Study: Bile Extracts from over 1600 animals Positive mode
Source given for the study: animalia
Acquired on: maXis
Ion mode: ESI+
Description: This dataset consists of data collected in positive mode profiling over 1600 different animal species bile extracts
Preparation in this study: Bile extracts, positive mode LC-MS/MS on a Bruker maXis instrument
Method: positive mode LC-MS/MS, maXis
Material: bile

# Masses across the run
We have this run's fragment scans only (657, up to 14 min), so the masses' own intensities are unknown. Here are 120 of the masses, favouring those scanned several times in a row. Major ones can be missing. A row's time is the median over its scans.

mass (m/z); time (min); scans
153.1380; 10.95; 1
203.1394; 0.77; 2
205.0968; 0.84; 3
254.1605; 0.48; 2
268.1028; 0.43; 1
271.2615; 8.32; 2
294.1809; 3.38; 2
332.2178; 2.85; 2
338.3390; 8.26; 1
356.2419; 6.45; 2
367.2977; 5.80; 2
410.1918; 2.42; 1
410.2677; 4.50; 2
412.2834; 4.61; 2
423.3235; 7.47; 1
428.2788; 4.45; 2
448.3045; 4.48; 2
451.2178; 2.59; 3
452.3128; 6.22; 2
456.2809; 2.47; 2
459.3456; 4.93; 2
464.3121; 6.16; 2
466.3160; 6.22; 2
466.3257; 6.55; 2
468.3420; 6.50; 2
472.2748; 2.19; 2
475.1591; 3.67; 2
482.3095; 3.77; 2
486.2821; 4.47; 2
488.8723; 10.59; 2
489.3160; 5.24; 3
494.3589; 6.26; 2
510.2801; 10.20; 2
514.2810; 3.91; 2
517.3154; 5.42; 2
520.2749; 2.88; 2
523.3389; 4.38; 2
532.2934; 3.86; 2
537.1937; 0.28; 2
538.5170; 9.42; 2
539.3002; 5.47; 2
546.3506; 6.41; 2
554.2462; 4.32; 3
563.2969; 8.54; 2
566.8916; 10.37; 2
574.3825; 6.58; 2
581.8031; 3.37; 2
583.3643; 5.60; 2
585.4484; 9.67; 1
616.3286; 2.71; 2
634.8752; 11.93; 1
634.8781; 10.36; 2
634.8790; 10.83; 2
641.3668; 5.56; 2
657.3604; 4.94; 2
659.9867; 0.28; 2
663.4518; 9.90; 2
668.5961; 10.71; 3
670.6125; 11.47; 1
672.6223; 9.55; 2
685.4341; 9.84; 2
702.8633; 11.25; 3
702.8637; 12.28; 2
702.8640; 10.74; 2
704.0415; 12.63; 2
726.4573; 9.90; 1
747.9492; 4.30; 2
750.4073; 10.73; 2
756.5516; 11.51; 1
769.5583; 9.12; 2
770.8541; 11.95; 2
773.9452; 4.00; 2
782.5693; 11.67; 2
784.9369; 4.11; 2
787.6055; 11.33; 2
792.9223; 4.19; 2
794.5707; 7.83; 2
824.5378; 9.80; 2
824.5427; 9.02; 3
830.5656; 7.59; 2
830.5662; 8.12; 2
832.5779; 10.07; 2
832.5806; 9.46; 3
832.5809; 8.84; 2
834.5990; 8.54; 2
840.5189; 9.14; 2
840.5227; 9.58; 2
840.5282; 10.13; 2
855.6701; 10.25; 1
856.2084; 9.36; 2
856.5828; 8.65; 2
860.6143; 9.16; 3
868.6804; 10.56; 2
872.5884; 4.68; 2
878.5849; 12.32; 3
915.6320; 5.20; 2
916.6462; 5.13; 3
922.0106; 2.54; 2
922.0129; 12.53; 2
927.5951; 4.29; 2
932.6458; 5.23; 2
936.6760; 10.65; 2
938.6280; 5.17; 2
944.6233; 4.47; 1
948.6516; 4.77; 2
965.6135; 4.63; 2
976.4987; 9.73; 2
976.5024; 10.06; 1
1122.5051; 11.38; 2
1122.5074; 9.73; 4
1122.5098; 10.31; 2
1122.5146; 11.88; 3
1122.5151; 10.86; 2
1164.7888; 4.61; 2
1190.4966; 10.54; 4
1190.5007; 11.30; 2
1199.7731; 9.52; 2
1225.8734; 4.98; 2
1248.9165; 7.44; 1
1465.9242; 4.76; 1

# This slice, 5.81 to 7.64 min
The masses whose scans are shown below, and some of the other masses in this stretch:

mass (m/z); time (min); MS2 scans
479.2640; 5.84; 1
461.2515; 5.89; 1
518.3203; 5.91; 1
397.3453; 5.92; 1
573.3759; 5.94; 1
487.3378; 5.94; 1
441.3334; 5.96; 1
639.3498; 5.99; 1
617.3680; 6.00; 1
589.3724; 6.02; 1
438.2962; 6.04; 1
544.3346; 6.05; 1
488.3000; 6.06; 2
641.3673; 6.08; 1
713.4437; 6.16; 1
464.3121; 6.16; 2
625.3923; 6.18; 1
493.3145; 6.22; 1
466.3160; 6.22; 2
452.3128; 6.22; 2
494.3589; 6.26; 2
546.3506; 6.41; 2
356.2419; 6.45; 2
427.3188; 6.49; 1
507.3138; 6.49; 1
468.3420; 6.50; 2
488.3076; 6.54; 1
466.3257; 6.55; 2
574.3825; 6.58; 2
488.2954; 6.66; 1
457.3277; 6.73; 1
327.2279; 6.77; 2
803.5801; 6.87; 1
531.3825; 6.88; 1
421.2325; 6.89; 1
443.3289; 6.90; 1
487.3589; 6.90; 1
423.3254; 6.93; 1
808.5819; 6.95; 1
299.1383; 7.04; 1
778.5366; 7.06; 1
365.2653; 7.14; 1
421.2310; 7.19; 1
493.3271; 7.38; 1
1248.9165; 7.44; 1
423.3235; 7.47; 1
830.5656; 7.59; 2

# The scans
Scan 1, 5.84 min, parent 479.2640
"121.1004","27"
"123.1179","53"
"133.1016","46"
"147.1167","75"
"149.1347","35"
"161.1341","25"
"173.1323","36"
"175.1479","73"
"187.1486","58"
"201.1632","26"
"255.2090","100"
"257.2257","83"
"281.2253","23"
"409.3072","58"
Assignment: Best ion formula, uncertain: C26H39O8+. Estimated probability 0.55.
Peak formulas, by exact mass: 121.1004 = C9H13+; 123.1179 = C9H15+; 133.1016 = C10H13+; 147.1167 = C11H15+; 173.1323 = C13H17+; 175.1479 = C13H19+; 187.1486 = C14H19+; 201.1632 = C15H21+; 255.2090 = C19H27+; 257.2257 = C19H29+; 281.2253 = C21H29+ (C5H10O8 lost)

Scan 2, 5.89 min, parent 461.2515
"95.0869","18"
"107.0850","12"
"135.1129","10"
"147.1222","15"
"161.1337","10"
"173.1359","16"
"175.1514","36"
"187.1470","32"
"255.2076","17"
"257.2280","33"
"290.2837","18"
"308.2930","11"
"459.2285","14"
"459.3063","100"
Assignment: Small ions: 95.0869 C7H11+.

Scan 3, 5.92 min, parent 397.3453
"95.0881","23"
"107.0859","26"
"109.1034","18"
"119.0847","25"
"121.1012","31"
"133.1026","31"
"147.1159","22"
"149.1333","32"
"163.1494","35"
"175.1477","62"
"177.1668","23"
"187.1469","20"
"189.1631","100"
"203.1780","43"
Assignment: Ion formula C28H45O+; adduct and structure open. Estimated probability 0.97.
Peak formulas, by exact mass: 107.0859 = C8H11+; 119.0847 = C9H11+; 121.1012 = C9H13+; 133.1026 = C10H13+; 147.1159 = C11H15+; 149.1333 = C11H17+; 163.1494 = C12H19+; 175.1477 = C13H19+; 187.1469 = C14H19+; 189.1631 = C14H21+; 203.1780 = C15H23+ (C13H22O lost)

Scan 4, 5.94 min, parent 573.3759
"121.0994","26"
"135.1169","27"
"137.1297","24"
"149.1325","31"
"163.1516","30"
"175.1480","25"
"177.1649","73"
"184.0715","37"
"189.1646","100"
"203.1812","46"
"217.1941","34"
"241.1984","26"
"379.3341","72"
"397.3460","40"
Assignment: C34H53O7+ fits the precursor's mass; [M+H]+ of C34H52O7. Structure not assigned.
Peak formulas, by exact mass: 135.1169 = C10H15+; 149.1325 = C11H17+; 175.1480 = C13H19+; 177.1649 = C13H21+; 189.1646 = C14H21+; 203.1812 = C15H23+; 217.1941 = C16H25+; 379.3341 = C28H43+ (C6H10O7 lost); 397.3460 = C28H45O+ (C6H8O6 lost)

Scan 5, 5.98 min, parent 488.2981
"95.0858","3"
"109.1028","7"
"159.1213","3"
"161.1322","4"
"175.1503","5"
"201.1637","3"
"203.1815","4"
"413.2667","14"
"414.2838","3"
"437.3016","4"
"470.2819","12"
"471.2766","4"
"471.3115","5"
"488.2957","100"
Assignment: Best ion formula, uncertain: C26H43NNaO6+. This spectrum alone may not be enough to confirm it.

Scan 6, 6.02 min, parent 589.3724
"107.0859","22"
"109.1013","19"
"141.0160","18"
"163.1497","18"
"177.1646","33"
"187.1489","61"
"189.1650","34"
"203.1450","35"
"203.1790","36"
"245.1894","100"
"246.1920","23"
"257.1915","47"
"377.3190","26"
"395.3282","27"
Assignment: Best ion formula, uncertain: C34H53O8+. Estimated probability 0.80.
Ranked candidates for C34H52O8 [M+H]+: C=C1CCC2(C(=O)O)CCC3(C)C(=CCC4C5(C)CCC(OC6OCC(O)C(O)C6O)C(C)(CO)C5CCC43C)C2C1 (15%); none of these (85%)
Peak formulas, by exact mass: 107.0859 = C8H11+; 109.1013 = C8H13+; 177.1646 = C13H21+; 187.1489 = C14H19+; 189.1650 = C14H21+; 203.1790 = C15H23+; 245.1894 = C17H25O+; 257.1915 = C18H25O+; 377.3190 = C28H41+; 395.3282 = C28H43O+ (C6H10O7 lost)

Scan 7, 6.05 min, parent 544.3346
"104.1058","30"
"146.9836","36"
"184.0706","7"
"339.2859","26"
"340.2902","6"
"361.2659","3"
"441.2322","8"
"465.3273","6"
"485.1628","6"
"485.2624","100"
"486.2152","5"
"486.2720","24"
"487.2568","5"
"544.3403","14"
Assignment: C26H52NNaO7P+; most likely C26H52NO7P as [M+Na]+. No structure assigned. Estimated probability 0.94.
Peak formulas, by exact mass: 104.1058 = C5H14NO+; 146.9836 = C4H4O4P+; 339.2859 = C19H40NaO3+; 485.2624 = C23H43NaO7P+ (C3H9N lost); 544.3403 = C26H52NNaO7P+ (precursor)

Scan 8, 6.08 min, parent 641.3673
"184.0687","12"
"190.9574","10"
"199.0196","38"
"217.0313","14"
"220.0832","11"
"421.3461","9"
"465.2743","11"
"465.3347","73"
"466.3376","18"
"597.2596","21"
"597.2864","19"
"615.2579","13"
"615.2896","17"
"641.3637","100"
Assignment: Ion formula C35H54NaO9+; adduct and structure open. This scan alone may not settle the call.

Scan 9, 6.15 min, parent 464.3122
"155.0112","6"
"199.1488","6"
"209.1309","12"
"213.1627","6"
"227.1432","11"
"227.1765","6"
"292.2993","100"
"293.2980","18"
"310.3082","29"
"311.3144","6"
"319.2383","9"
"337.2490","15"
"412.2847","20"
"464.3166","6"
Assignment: Likely the lipid LPE O-18:2 (C23H46NO6P, [M+H]+). Estimated probability 0.75.
Peak formulas, by exact mass: 155.0112 = C3H8O5P+; 199.1488 = C15H19+; 213.1627 = C16H21+; 227.1432 = C16H19O+; 292.2993 = C20H38N+ (C3H9O6P lost); 310.3082 = C20H40NO+ (C3H7O5P lost); 319.2383 = C17H36O3P+ (C6H11NO3 lost); 337.2490 = C17H38O4P+ (C6H9NO2 lost); 412.2847 = C19H43NO6P+ (C4H4 lost); 464.3166 = C23H47NO6P+ (precursor)

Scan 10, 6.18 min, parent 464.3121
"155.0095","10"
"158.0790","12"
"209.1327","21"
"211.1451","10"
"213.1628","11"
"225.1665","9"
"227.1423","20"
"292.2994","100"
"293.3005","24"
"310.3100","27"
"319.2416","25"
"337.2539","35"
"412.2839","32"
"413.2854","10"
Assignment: Likely the lipid LPE O-18:2 (C23H46NO6P, [M+H]+). Estimated probability 0.74.
Peak formulas, by exact mass: 155.0095 = C3H8O5P+; 209.1327 = C16H17+; 211.1451 = C9H24O3P+; 213.1628 = C16H21+; 292.2994 = C20H38N+ (C3H9O6P lost); 310.3100 = C20H40NO+ (C3H7O5P lost); 319.2416 = C17H36O3P+ (C6H11NO3 lost); 412.2839 = C19H43NO6P+ (C4H4 lost)

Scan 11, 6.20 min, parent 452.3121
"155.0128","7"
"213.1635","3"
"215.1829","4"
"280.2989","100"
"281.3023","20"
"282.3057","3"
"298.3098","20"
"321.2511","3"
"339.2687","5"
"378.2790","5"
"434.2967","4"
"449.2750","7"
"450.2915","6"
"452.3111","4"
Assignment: Likely the lipid LPE O-17:1 (C22H46NO6P, [M+H]+). Estimated probability 0.87.
Peak formulas, by exact mass: 280.2989 = C19H38N+ (C3H9O6P lost); 298.3098 = C19H40NO+ (C3H7O5P lost); 378.2790 = C19H41NO4P+ (C3H6O2 lost); 452.3111 = C22H47NO6P+ (precursor)

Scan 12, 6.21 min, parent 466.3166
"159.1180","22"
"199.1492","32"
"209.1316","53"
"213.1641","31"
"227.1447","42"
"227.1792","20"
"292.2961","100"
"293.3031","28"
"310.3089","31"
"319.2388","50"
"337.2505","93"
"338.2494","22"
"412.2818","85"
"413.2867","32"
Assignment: Likely glycocholic acid, CC(CCC(=O)NCC(=O)O)C1CCC2C3C(O)CC4CC(O)CCC4(C)C3CC(O)C12C (C26H43NO6, [M+H]+). Estimated probability 0.86.
Ranked candidates for C26H43NO6 [M+H]+: glycocholic acid, CC(CCC(=O)NCC(=O)O)C1CCC2C3C(O)CC4CC(O)CCC4(C)C3CC(O)C12C (86%); none of these (14%)
Peak formulas, by exact mass: 159.1180 = C12H15+; 199.1492 = C15H19+; 209.1316 = C16H17+; 213.1641 = C16H21+; 227.1447 = C16H19O+; 227.1792 = C17H23+; 310.3089 = C20H40NO+ (C6H4O5 lost); 337.2505 = C24H33O+; 338.2494 = C23H32NO+

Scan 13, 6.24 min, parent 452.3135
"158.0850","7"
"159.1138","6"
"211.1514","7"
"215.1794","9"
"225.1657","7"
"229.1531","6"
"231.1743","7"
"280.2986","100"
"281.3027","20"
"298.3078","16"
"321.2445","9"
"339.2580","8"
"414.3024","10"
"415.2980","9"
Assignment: Likely the lipid LPE O-17:1 (C22H46NO6P, [M+H]+). This scan alone may not settle the call. Estimated probability 0.84.
Peak formulas, by exact mass: 215.1794 = C16H23+; 225.1657 = C17H21+; 231.1743 = C16H23O+; 280.2986 = C19H38N+ (C3H9O6P lost); 298.3078 = C19H40NO+ (C3H7O5P lost); 321.2445 = C20H33O3+

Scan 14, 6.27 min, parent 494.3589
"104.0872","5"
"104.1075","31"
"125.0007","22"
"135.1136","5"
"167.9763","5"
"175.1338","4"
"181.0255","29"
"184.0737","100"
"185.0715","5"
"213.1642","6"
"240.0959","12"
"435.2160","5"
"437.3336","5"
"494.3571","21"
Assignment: C25H53NO6P+; most likely C25H52NO6P as [M+H]+. No structure assigned. Estimated probability 0.93.
Peak formulas, by exact mass: 104.1075 = C5H14NO+; 125.0007 = C2H6O4P+; 175.1338 = C9H19O3+; 181.0255 = C5H10O5P+; 184.0737 = C5H15NO4P+; 213.1642 = C16H21+; 494.3571 = C25H53NO6P+ (precursor)

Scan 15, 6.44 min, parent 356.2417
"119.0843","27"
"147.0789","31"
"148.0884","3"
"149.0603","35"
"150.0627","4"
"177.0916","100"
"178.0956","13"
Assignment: Level 2: Piperonyl butoxide | C19H30O5 | [M+NH4]+ | CCCCOCCOCCOCc1cc2c(cc1CCC)OCO2.
Peak formulas, by exact mass: 119.0843 = C9H11+; 149.0603 = C9H9O2+; 177.0916 = C11H13O2+

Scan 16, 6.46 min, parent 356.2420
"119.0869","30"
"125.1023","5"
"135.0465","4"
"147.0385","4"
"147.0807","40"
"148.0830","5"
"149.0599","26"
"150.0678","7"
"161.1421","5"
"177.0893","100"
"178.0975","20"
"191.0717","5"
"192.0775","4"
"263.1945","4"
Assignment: Likely Piperonyl butoxide, CCCCOCCOCCOCc1cc2c(cc1CCC)OCO2 (C19H30O5, [M+NH4]+). Estimated probability 0.89.
Ranked candidates for C19H30O5 [M+NH4]+: Piperonyl butoxide, CCCCOCCOCCOCc1cc2c(cc1CCC)OCO2 (89%); none of these (11%)
Peak formulas, by exact mass: 119.0869 = C9H11+; 147.0807 = C10H11O+; 149.0599 = C9H9O2+; 191.0717 = C11H11O3+

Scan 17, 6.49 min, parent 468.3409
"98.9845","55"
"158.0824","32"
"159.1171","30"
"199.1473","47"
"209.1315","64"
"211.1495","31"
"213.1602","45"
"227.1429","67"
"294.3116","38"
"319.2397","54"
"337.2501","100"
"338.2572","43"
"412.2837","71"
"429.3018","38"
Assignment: Best ion formula, uncertain: C23H51NO6P+. This scan alone may not settle the call. Estimated probability 0.77.
Peak formulas, by exact mass: 98.9845 = H4O4P+; 158.0824 = C7H12NO3+; 159.1171 = C12H15+; 199.1473 = C15H19+; 211.1495 = C16H19+; 227.1429 = C16H19O+; 319.2397 = C17H36O3P+ (C6H15NO3 lost); 337.2501 = C17H38O4P+ (C6H13NO2 lost); 412.2837 = C19H43NO6P+ (C4H8 lost)

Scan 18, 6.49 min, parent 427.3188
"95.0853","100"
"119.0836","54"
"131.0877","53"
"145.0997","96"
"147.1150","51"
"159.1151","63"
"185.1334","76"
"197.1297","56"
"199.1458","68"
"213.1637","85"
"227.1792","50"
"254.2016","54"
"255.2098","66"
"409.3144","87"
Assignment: Ion formula C28H43O3+; adduct and structure open. Some main peaks are unassigned, so the spectrum may be mixed.

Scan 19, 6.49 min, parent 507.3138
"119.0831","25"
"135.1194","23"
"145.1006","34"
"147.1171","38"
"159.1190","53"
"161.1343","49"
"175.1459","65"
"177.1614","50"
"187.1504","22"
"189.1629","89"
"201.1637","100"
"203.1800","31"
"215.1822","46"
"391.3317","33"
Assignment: Small ions: 147.1171 C11H15+.

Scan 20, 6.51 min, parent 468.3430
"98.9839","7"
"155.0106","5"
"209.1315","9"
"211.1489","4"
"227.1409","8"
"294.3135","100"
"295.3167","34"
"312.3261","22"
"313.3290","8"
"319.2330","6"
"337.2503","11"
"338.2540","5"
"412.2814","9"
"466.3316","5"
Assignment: Likely the lipid LPE O-18:0 (C23H50NO6P, [M+H]+). Estimated probability 0.84.
Peak formulas, by exact mass: 98.9839 = H4O4P+; 155.0106 = C3H8O5P+; 211.1489 = C16H19+; 227.1409 = C9H24O4P+; 294.3135 = C20H40N+; 312.3261 = C20H42NO+ (C3H9O5P lost); 337.2503 = C17H38O4P+ (C6H13NO2 lost); 412.2814 = C19H43NO6P+ (C4H8 lost)

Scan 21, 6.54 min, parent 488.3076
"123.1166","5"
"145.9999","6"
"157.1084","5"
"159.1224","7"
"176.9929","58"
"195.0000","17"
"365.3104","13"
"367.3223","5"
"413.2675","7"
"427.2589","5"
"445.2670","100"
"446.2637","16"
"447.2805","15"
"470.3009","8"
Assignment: A weak lead: LPE O-18:1, C23H48NO6P, [M+Na]+. Estimated probability 0.59.
Peak formulas, by exact mass: 123.1166 = C9H15+; 145.9999 = C4H5NO3P+; 176.9929 = C3H7NaO5P+; 427.2589 = C21H41NaO5P+ (C2H7NO lost); 445.2670 = C21H43NaO6P+ (C2H5N lost); 446.2637 = C20H42NNaO6P+ (C3H6 lost); 447.2805 = C21H45NaO6P+ (C2H3N lost); 470.3009 = C23H46NNaO5P+ (H2O lost)

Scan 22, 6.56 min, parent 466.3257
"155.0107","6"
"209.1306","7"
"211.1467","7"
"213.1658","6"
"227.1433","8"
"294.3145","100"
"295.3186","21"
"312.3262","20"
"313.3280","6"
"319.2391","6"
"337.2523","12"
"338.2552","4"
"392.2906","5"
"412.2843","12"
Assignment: Appears at about the same time as scan 21, and together they fit one molecule, C23H48NO6P, as [M+Na]+ there and [M+H]+ here. That would make the ion C23H49NO6P+.
Peak formulas, by exact mass: 155.0107 = C3H8O5P+; 227.1433 = C16H19O+; 294.3145 = C20H40N+ (C3H9O6P lost); 312.3262 = C20H42NO+ (C3H7O5P lost); 319.2391 = C17H36O3P+ (C6H13NO3 lost); 337.2523 = C17H38O4P+ (C6H11NO2 lost); 392.2906 = C20H43NO4P+ (C3H6O2 lost); 412.2843 = C19H43NO6P+ (C4H6 lost)

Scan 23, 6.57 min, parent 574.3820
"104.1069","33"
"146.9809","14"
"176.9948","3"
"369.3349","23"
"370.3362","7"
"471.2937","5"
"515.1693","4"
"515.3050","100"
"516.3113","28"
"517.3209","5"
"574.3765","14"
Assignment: Ion formula C28H58NNaO7P+; adduct and structure open. This scan alone may not settle the call. Some main peaks are unassigned, so the spectrum may be mixed.

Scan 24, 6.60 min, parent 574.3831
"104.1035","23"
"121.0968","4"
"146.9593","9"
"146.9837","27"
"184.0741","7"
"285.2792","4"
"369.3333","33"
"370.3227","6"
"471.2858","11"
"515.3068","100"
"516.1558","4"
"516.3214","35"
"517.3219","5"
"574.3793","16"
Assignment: C28H58NNaO7P+; most likely C28H58NO7P as [M+Na]+. No structure assigned. Estimated probability 0.94.
Peak formulas, by exact mass: 146.9837 = C4H4O4P+; 285.2792 = C18H37O2+; 369.3333 = C23H45O3+; 471.2858 = C23H45NaO6P+ (C5H13NO lost); 515.3068 = C25H49NaO7P+ (C3H9N lost); 574.3793 = C28H58NNaO7P+ (precursor)

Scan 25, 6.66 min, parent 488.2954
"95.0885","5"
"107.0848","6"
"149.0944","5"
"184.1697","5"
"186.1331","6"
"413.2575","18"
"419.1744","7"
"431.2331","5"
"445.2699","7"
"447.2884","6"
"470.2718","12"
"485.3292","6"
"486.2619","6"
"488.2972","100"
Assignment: Best ion formula, uncertain: C26H43NNaO6+. This scan alone may not settle the call.

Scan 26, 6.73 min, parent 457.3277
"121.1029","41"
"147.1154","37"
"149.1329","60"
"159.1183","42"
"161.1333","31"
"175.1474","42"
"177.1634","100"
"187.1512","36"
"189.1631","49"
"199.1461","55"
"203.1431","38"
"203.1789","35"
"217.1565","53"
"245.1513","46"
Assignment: C29H45O4+; most likely C29H44O4 as [M+H]+. No structure assigned. Estimated probability 0.80.
Peak formulas, by exact mass: 147.1154 = C11H15+; 149.1329 = C11H17+; 159.1183 = C12H15+; 161.1333 = C12H17+; 175.1474 = C13H19+; 177.1634 = C13H21+; 189.1631 = C14H21+; 203.1431 = C14H19O+; 203.1789 = C15H23+; 245.1513 = C16H21O2+

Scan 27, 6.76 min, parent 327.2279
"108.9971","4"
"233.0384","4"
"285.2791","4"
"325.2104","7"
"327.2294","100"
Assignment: Best ion formula, uncertain: C20H32NaO2+. Another ion of the same compound would help confirm this.

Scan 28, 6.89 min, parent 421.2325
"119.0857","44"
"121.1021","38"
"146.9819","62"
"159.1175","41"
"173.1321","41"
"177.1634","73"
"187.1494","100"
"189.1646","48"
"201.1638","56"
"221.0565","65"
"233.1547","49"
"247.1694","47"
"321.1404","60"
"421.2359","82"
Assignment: [M+Na]+ of C18H39O7P; best candidate, uncertain: Tri(butoxyethyl)phosphate, CCCCOCCOP(=O)(OCCOCCCC)OCCOCCCC. This scan alone may not settle the call. Estimated probability 0.52.
Ranked candidates for C18H39O7P [M+Na]+: Tri(butoxyethyl)phosphate, CCCCOCCOP(=O)(OCCOCCCC)OCCOCCCC (63%); tris[1-(2-methylpropoxy)ethyl] phosphate, CC(C)COC(C)OP(=O)(OC(C)OCC(C)C)OC(C)OCC(C)C (3%); none of these (34%)
Peak formulas, by exact mass: 119.0857 = C9H11+; 121.1021 = C9H13+; 146.9819 = C2H5NaO4P+; 159.1175 = C12H15+; 173.1321 = C13H17+; 177.1634 = C13H21+; 187.1494 = C14H19+; 189.1646 = C14H21+; 201.1638 = C15H21+; 233.1547 = C15H21O2+; 247.1694 = C16H23O2+; 421.2359 = C18H39NaO7P+ (precursor)

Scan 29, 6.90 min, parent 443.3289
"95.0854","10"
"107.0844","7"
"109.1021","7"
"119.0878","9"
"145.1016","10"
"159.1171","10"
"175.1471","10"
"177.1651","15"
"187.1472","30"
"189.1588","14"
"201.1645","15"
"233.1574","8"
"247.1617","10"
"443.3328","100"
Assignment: Small ions: 159.1171 C12H15+, 145.1016 C11H13+, 109.1021 C8H13+, 95.0854 C7H11+. Tentative formulas, best first: C24H47N2O3S+, score 0.42.

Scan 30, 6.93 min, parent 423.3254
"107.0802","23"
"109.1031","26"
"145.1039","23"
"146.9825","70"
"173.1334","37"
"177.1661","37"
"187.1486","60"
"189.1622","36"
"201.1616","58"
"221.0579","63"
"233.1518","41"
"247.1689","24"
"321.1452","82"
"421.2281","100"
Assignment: Ion formula C29H43O2+; adduct and structure open. This scan alone may not settle the call. Some main peaks are unassigned, so the spectrum may be mixed.

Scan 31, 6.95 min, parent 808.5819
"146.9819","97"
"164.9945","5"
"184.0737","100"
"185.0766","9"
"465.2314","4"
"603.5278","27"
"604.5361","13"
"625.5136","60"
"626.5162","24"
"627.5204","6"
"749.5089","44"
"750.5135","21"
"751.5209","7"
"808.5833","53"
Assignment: A weak lead: PC 38:5, C46H82NO8P, [M+H]+. This scan alone may not settle the call. Estimated probability 0.66.
Peak formulas, by exact mass: 164.9945 = C4H6O5P+; 184.0737 = C5H15NO4P+; 749.5089 = C43H74O8P+ (C3H9N lost); 751.5209 = C43H76O8P+ (C3H7N lost); 808.5833 = C46H83NO8P+ (precursor)

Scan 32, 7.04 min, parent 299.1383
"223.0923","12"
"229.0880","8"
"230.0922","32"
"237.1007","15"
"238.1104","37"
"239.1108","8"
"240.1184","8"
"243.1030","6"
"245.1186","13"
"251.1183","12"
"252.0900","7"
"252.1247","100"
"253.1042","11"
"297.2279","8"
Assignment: Tentative formulas, best first: C17H19N2O3+, score 0.68. If right, neutral C17H18N2O3, [M+H]+. If C17H19N2O3+: fragment formulas: 251.1183 C16H15N2O+, 245.1186 C15H17O3+, 243.1030 C15H15O3+, 237.1007 C15H13N2O+.

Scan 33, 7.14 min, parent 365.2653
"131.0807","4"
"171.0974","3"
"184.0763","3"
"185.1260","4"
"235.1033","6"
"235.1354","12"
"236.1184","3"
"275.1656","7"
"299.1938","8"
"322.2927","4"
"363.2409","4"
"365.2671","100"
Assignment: Best ion formula, uncertain: C22H37O4+. This scan alone may not settle the call.

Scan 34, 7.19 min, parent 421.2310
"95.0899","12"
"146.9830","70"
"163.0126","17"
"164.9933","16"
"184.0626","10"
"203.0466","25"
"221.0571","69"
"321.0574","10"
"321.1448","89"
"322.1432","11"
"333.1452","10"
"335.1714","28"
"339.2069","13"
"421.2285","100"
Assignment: Likely Tri(butoxyethyl)phosphate, CCCCOCCOP(=O)(OCCOCCCC)OCCOCCCC (C18H39O7P, [M+Na]+). Estimated probability 0.81.
Ranked candidates for C18H39O7P [M+Na]+: Tri(butoxyethyl)phosphate, CCCCOCCOP(=O)(OCCOCCCC)OCCOCCCC (81%); tris[2-(2-methylpropoxy)ethyl] phosphate, CC(C)COCCOP(=O)(OCCOCC(C)C)OCCOCC(C)C (5%); none of these (14%)
Peak formulas, by exact mass: 163.0126 = C3H9NaO4P+; 321.1448 = C12H27NaO6P+ (C6H12O lost); 333.1452 = C13H27NaO6P+ (C5H12O lost); 421.2285 = C18H39NaO7P+ (precursor)

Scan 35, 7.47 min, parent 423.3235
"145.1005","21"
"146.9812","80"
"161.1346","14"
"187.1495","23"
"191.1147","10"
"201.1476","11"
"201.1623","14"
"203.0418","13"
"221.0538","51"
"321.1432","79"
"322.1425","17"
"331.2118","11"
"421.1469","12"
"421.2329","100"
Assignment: Ion formula C29H43O2+; adduct and structure open. This scan alone may not settle the call. Some main peaks are unassigned, so the spectrum may be mixed.

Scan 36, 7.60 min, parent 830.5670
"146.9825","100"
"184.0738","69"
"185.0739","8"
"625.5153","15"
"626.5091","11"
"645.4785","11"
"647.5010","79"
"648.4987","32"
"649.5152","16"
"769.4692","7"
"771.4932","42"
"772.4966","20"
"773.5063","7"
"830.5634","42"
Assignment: C46H82NNaO8P+; most likely C46H82NO8P as [M+Na]+. No structure assigned. Estimated probability 0.73.
Peak formulas, by exact mass: 146.9825 = C2H5NaO4P+; 771.4932 = C43H73NaO8P+ (C3H9N lost); 773.5063 = C43H75NaO8P+ (C3H7N lost); 830.5634 = C46H82NNaO8P+ (precursor)

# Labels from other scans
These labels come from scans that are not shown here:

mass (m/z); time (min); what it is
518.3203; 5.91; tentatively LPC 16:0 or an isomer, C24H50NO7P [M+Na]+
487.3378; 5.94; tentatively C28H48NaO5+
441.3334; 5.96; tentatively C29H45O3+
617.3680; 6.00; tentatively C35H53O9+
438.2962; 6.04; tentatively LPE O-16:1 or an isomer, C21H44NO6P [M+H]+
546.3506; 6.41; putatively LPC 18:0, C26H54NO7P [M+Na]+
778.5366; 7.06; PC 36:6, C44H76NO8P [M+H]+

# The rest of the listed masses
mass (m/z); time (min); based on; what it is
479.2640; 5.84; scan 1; tentatively C26H39O8+
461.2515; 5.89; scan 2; no label
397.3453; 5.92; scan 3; C28H45O+
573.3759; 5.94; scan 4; probably C34H52O7 [M+H]+
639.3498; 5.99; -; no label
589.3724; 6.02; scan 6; tentatively C34H53O8+
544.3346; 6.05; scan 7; probably C26H52NO7P [M+Na]+
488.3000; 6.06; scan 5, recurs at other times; tentatively C26H43NNaO6+ (perhaps background, or a peak's tail)
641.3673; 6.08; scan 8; probably C35H54NaO9+
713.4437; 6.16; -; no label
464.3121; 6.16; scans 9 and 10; likely LPE O-18:2, C23H46NO6P [M+H]+
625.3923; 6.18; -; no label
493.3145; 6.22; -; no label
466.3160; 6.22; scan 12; likely glycocholic acid, C26H43NO6 [M+H]+
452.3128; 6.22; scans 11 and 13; likely LPE O-17:1, C22H46NO6P [M+H]+
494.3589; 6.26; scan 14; probably C25H52NO6P [M+H]+
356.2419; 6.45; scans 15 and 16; putatively Piperonyl butoxide, C19H30O5 [M+NH4]+
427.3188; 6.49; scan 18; probably C28H43O3+ (the spectrum may be mixed)
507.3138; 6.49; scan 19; no label
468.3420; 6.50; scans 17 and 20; likely LPE O-18:0, C23H50NO6P [M+H]+
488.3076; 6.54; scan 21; tentatively LPE O-18:1, C23H48NO6P [M+Na]+
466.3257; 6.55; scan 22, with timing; probably [M+H]+ of the molecule that gives 488.3076 (tentatively LPE O-18:1)
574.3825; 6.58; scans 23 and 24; probably C28H58NO7P [M+Na]+
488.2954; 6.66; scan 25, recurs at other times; tentatively C26H43NNaO6+ (perhaps background, or a peak's tail)
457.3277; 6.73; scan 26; probably C29H44O4 [M+H]+
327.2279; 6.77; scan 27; tentatively C20H32NaO2+
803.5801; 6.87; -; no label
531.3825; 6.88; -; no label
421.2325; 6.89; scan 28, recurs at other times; tentatively Tri(butoxyethyl)phosphate, C18H39O7P [M+Na]+, usually a lab contaminant (perhaps background, or a peak's tail)
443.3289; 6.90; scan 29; no label
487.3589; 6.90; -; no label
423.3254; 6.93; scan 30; probably C29H43O2+ (the spectrum may be mixed)
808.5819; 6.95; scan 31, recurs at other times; tentatively PC 38:5, C46H82NO8P [M+H]+ (perhaps background, or a peak's tail)
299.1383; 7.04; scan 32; no label
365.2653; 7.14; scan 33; tentatively C22H37O4+
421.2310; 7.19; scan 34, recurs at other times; likely Tri(butoxyethyl)phosphate, C18H39O7P [M+Na]+, usually a lab contaminant (perhaps background, or a peak's tail)
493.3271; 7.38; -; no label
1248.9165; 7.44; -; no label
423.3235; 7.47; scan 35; probably C29H43O2+ (the spectrum may be mixed)
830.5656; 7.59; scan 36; probably C46H82NO8P [M+Na]+

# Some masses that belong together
- At 6.54 min, 2 masses probably come from one molecule, tentatively LPE O-18:1 (C23H48NO6P): 488.3076 [M+Na]+ and 466.3257 [M+H]+.